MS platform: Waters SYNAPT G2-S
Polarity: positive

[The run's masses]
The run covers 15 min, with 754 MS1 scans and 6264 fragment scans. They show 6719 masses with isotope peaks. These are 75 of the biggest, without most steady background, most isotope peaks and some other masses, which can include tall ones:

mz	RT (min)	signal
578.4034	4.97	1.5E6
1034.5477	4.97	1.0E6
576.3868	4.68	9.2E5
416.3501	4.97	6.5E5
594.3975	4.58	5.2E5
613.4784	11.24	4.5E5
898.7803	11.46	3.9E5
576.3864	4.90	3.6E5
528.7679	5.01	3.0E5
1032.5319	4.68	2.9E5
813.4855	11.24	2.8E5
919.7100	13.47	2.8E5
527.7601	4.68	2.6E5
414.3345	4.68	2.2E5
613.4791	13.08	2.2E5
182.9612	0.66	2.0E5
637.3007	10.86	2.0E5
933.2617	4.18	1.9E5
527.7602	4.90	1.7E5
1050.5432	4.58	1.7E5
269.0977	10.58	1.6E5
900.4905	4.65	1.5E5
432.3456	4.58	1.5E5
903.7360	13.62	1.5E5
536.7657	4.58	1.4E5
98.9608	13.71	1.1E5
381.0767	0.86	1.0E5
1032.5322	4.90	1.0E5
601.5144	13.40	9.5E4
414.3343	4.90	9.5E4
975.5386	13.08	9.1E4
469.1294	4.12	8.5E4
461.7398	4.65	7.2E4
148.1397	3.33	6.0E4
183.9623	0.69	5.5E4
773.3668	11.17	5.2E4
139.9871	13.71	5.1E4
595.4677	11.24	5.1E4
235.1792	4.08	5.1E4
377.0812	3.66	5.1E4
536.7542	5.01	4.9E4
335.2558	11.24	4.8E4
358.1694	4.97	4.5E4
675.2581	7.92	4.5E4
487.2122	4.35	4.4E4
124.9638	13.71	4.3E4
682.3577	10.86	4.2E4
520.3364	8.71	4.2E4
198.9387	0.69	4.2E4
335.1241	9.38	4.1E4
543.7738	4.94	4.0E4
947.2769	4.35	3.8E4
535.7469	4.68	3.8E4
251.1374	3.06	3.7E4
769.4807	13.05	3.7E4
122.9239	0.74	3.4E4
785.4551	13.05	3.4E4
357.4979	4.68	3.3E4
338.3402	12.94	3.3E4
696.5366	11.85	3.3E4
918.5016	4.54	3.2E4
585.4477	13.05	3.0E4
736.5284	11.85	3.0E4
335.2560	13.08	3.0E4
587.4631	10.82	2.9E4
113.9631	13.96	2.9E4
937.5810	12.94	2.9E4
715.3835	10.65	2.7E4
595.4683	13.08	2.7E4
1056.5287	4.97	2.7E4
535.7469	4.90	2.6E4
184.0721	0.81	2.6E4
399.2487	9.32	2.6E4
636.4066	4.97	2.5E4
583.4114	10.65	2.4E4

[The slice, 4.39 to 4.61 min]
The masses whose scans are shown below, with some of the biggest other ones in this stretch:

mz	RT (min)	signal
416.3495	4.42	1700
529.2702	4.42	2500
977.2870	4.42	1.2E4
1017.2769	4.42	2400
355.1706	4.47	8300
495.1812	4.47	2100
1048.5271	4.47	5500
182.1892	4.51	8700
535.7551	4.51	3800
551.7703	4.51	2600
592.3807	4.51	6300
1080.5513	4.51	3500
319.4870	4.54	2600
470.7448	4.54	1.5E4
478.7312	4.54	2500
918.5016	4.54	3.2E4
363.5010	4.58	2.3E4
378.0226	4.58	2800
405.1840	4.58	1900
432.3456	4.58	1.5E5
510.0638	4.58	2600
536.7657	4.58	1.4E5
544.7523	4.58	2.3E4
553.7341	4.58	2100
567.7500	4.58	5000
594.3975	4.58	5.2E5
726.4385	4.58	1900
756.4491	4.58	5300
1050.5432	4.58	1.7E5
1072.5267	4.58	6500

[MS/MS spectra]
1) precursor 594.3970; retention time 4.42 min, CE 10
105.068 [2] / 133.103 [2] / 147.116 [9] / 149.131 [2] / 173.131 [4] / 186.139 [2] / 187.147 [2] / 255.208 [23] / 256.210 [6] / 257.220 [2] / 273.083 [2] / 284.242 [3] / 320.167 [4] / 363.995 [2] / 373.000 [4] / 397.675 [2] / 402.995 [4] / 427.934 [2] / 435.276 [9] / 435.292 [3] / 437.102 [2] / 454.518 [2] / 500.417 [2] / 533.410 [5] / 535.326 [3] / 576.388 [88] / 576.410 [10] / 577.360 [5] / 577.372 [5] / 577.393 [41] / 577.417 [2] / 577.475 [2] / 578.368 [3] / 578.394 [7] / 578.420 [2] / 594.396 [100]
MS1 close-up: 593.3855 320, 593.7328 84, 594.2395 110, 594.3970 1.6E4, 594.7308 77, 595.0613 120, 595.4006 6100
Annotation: Ion formula probably C33H56NO8+.
Peak formulas, by exact mass:
m/z 147.116 C11H15+
m/z 173.131 C13H17+
m/z 255.208 C19H27+
m/z 320.167 C14H26NO7+
m/z 576.388 C33H54NO7+ (loss of H2O)
m/z 577.372 C33H53O8+ (loss of NH3)
m/z 594.396 C33H56NO8+ precursor

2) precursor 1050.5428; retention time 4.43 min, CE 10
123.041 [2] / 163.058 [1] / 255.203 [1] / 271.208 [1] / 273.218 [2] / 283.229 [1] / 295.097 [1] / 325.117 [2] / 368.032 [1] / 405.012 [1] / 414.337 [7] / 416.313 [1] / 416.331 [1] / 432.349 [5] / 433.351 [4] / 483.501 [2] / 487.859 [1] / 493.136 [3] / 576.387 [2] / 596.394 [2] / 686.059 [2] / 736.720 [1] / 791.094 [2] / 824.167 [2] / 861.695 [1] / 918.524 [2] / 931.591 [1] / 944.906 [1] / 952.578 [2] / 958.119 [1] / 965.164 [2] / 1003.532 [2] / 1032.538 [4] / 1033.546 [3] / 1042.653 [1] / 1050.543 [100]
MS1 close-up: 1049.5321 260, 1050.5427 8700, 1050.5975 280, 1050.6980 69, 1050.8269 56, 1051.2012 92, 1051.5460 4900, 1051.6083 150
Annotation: Ion formula probably C50H84NO22+.
Peak formulas, by exact mass:
m/z 273.218 C19H29O+
m/z 283.229 C20H29N+•
m/z 295.097 C18H15O4+
m/z 405.012 C10H13O17+
m/z 414.337 C27H44NO2+
m/z 416.313 C26H42NO3+
m/z 416.331 C30H42N+
m/z 432.349 C27H46NO3+
m/z 433.351 C24H49O6+
m/z 596.394 C36H54NO6+
m/z 918.524 C42H80NO20+
m/z 1003.532 C49H81NO20+•
m/z 1032.538 C50H82NO21+ (loss of H2O)
m/z 1033.546 C50H83NO21+•
m/z 1050.543 C50H84NO22+ precursor

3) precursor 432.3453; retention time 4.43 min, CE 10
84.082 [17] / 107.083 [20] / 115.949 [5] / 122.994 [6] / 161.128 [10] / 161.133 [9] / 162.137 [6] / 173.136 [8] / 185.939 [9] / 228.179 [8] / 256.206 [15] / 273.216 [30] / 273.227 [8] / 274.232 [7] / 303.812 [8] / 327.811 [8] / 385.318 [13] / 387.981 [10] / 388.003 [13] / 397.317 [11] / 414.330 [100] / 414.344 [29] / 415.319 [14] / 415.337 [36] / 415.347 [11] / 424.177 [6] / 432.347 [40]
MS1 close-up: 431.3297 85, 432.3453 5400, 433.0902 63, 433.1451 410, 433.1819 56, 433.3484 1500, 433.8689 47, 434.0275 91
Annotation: Comes out with scan 2, whose fragments include this mass, so it may be a piece formed before the scan. Going by this scan only: Ion formula probably C27H46NO3+. A better scan would help confirm this.

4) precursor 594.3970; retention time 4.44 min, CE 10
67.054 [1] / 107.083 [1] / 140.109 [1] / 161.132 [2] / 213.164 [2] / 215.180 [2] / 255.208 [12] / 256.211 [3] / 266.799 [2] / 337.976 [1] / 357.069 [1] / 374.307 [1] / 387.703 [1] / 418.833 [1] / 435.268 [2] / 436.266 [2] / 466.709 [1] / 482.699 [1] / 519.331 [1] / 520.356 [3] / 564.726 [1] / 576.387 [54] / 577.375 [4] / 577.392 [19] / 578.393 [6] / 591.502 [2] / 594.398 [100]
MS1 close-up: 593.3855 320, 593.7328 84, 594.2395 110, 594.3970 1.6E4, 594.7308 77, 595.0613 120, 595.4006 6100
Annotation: Ion formula probably C33H56NO8+.
Peak formulas, by exact mass:
m/z 161.132 C12H17+
m/z 255.208 C19H27+
m/z 576.387 C33H54NO7+ (loss of H2O)
m/z 577.375 C33H53O8+ (loss of NH3)
m/z 594.398 C33H56NO8+ precursor

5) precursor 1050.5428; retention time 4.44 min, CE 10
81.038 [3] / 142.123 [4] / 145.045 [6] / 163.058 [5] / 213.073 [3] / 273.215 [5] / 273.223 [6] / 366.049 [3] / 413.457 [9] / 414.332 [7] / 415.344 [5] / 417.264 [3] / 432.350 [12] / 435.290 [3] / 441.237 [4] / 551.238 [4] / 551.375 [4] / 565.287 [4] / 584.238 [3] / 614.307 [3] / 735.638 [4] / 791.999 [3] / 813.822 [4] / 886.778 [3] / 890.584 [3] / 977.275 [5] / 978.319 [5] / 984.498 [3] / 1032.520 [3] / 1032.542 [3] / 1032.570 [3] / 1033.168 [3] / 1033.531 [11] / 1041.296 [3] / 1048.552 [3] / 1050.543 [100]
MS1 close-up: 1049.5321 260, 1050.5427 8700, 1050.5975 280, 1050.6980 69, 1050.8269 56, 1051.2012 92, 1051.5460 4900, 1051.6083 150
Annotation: Ion formula probably C50H84NO22+. A better scan would help confirm this.

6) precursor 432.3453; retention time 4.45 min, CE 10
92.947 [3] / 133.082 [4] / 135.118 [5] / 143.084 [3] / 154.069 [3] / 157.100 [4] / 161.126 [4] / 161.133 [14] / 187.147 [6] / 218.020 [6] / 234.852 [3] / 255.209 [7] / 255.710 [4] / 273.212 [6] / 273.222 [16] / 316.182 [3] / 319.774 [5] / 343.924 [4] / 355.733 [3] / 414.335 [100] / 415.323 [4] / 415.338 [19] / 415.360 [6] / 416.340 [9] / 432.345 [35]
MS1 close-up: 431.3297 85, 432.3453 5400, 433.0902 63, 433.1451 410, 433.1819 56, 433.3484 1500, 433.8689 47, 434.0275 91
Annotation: Comes out with scan 2, whose fragments include this mass, so it may be a piece broken off in the ion source. Going by this scan only: Ion formula probably C27H46NO3+. A better scan would help confirm this.
Peak formulas, by exact mass:
m/z 161.133 C12H17+
m/z 187.147 C14H19+
m/z 255.209 C19H27+
m/z 273.222 C19H29O+
m/z 414.335 C27H44NO2+ (loss of H2O)
m/z 432.345 C27H46NO3+ precursor

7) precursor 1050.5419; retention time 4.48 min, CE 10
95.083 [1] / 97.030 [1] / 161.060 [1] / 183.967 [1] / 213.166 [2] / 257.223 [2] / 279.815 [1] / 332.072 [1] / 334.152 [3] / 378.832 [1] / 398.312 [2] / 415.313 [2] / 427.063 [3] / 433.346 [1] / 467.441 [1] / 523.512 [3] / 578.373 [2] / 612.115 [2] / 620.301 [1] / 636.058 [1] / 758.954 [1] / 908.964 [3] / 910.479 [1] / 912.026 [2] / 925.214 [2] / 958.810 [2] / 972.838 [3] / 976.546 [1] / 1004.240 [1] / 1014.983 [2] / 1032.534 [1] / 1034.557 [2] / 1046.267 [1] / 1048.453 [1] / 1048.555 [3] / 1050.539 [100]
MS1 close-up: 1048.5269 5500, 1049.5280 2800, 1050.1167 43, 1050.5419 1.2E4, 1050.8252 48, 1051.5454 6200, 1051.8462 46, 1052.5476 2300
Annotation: Ion formula probably C50H84NO22+. A better scan would help confirm this.

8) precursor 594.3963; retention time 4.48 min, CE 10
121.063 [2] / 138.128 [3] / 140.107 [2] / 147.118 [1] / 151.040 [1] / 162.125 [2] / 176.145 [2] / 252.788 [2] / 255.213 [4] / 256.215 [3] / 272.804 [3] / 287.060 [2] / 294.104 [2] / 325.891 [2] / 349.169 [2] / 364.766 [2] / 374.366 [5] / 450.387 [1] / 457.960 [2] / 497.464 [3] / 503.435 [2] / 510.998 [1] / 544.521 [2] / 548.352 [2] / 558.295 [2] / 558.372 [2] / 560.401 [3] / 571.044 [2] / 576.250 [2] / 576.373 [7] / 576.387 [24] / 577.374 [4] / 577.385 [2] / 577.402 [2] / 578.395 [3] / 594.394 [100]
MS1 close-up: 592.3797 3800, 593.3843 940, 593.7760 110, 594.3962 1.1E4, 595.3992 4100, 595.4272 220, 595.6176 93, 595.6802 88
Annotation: Ion formula probably C33H56NO8+.

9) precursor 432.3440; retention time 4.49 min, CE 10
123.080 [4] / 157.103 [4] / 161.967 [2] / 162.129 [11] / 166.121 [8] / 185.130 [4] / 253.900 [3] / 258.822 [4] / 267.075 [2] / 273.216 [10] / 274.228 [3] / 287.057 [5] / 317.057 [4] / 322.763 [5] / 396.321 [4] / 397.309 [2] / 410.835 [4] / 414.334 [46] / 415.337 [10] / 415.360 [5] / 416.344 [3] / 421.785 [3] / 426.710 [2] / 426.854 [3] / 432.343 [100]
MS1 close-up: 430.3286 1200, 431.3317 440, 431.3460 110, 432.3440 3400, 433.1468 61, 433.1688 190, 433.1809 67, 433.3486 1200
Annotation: Comes out with scan 2, which has this ion among its fragments, so it may be a piece formed before the scan. Without that clue: Ion formula probably C27H46NO3+.

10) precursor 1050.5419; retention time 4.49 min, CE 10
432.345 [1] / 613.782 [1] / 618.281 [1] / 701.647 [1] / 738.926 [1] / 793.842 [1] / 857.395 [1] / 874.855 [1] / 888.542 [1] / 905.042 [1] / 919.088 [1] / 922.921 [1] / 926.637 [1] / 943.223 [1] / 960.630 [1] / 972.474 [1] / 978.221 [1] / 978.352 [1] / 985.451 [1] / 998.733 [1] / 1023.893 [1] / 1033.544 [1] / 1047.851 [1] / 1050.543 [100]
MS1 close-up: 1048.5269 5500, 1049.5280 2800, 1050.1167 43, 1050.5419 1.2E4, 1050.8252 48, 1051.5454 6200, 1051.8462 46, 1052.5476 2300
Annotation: Ion formula probably C50H84NO22+. A better scan would help confirm this.

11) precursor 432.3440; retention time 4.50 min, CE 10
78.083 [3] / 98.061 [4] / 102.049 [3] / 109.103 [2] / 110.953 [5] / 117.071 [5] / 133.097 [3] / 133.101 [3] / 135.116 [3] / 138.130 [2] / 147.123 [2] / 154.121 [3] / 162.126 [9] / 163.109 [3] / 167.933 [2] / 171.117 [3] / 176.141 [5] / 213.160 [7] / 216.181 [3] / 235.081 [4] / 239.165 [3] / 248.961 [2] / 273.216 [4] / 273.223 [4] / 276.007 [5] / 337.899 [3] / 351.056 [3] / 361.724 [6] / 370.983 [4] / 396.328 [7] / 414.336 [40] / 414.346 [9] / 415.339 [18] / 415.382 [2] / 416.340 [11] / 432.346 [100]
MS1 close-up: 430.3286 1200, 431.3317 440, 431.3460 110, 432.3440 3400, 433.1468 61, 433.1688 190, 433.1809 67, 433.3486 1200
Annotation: Comes out with scan 2, whose fragments include this mass, so it may be a piece formed before the scan. From this scan alone: Ion formula probably C27H46NO3+. A better scan would help confirm this.

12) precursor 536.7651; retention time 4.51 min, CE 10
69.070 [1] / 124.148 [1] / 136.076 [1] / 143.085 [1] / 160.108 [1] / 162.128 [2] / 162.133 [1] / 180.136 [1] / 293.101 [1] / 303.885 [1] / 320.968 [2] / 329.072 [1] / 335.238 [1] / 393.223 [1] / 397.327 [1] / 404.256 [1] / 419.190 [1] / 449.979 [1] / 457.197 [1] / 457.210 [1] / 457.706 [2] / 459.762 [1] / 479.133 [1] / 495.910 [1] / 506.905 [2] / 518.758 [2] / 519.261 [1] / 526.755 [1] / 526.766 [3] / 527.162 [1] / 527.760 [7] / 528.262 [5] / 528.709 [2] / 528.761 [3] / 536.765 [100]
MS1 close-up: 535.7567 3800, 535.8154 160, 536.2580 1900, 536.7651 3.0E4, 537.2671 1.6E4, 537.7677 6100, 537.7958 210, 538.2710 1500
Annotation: Reads as multiply charged ion. This ion alone may not settle the call.

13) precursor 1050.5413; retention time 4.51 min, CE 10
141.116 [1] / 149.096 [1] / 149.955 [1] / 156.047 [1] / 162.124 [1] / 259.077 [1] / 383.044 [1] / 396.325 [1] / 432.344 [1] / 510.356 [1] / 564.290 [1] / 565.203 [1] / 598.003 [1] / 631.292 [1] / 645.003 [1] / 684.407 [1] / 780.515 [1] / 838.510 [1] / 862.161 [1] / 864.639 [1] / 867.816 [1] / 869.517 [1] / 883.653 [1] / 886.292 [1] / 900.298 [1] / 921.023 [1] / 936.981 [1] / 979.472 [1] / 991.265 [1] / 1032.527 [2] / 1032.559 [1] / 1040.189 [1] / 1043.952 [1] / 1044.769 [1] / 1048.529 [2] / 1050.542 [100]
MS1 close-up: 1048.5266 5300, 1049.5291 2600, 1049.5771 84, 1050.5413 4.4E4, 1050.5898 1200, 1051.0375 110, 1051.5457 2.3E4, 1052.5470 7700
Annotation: Ion formula probably C50H84NO22+.

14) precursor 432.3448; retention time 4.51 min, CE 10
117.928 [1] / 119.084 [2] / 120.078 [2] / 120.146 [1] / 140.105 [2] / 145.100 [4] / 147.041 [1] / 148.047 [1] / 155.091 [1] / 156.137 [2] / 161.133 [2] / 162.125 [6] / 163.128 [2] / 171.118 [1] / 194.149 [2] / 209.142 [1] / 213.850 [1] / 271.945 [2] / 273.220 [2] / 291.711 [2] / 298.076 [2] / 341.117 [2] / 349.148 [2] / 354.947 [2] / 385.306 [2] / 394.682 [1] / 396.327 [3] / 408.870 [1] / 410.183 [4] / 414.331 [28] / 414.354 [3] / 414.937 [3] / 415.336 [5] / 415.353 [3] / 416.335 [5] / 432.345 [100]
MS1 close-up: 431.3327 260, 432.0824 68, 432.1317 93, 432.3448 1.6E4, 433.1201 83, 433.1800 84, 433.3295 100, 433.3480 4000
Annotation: Elutes with scan 2, whose fragments include this mass, so it may be a piece broken off in the ion source. Without that clue: Ion formula probably C27H46NO3+.

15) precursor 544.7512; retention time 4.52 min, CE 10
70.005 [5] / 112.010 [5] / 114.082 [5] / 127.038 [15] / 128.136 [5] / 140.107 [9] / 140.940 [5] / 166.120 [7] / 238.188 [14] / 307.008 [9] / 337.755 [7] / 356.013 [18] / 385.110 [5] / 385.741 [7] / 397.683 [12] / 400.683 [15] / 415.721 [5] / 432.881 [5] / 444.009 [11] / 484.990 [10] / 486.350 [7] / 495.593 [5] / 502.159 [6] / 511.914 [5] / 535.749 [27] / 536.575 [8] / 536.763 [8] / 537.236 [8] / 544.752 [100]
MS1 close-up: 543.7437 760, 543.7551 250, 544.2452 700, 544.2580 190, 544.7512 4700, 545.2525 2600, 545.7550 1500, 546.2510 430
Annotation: Reads as multiply charged ion. This ion alone may not settle the call.

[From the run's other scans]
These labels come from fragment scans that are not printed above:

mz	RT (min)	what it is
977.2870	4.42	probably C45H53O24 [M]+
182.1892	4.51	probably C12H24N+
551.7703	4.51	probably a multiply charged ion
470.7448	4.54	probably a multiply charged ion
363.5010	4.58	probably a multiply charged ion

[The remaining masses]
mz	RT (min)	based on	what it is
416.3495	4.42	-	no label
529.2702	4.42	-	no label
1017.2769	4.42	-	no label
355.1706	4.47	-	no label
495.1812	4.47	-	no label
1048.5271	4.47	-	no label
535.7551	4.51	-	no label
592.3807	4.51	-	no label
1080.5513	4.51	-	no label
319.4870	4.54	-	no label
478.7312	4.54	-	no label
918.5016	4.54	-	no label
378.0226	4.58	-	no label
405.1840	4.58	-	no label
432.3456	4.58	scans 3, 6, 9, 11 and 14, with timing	C27H46NO3+, probably an in-source fragment of the molecule that gives 1050.5432 (tentatively C50H84NO22+)
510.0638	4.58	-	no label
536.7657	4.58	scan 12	probably a multiply charged ion
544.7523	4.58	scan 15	probably a multiply charged ion
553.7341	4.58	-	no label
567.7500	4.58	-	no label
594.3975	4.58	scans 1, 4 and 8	tentatively C33H56NO8+
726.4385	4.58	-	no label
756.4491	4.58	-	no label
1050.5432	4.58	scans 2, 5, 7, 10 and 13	tentatively C50H84NO22+
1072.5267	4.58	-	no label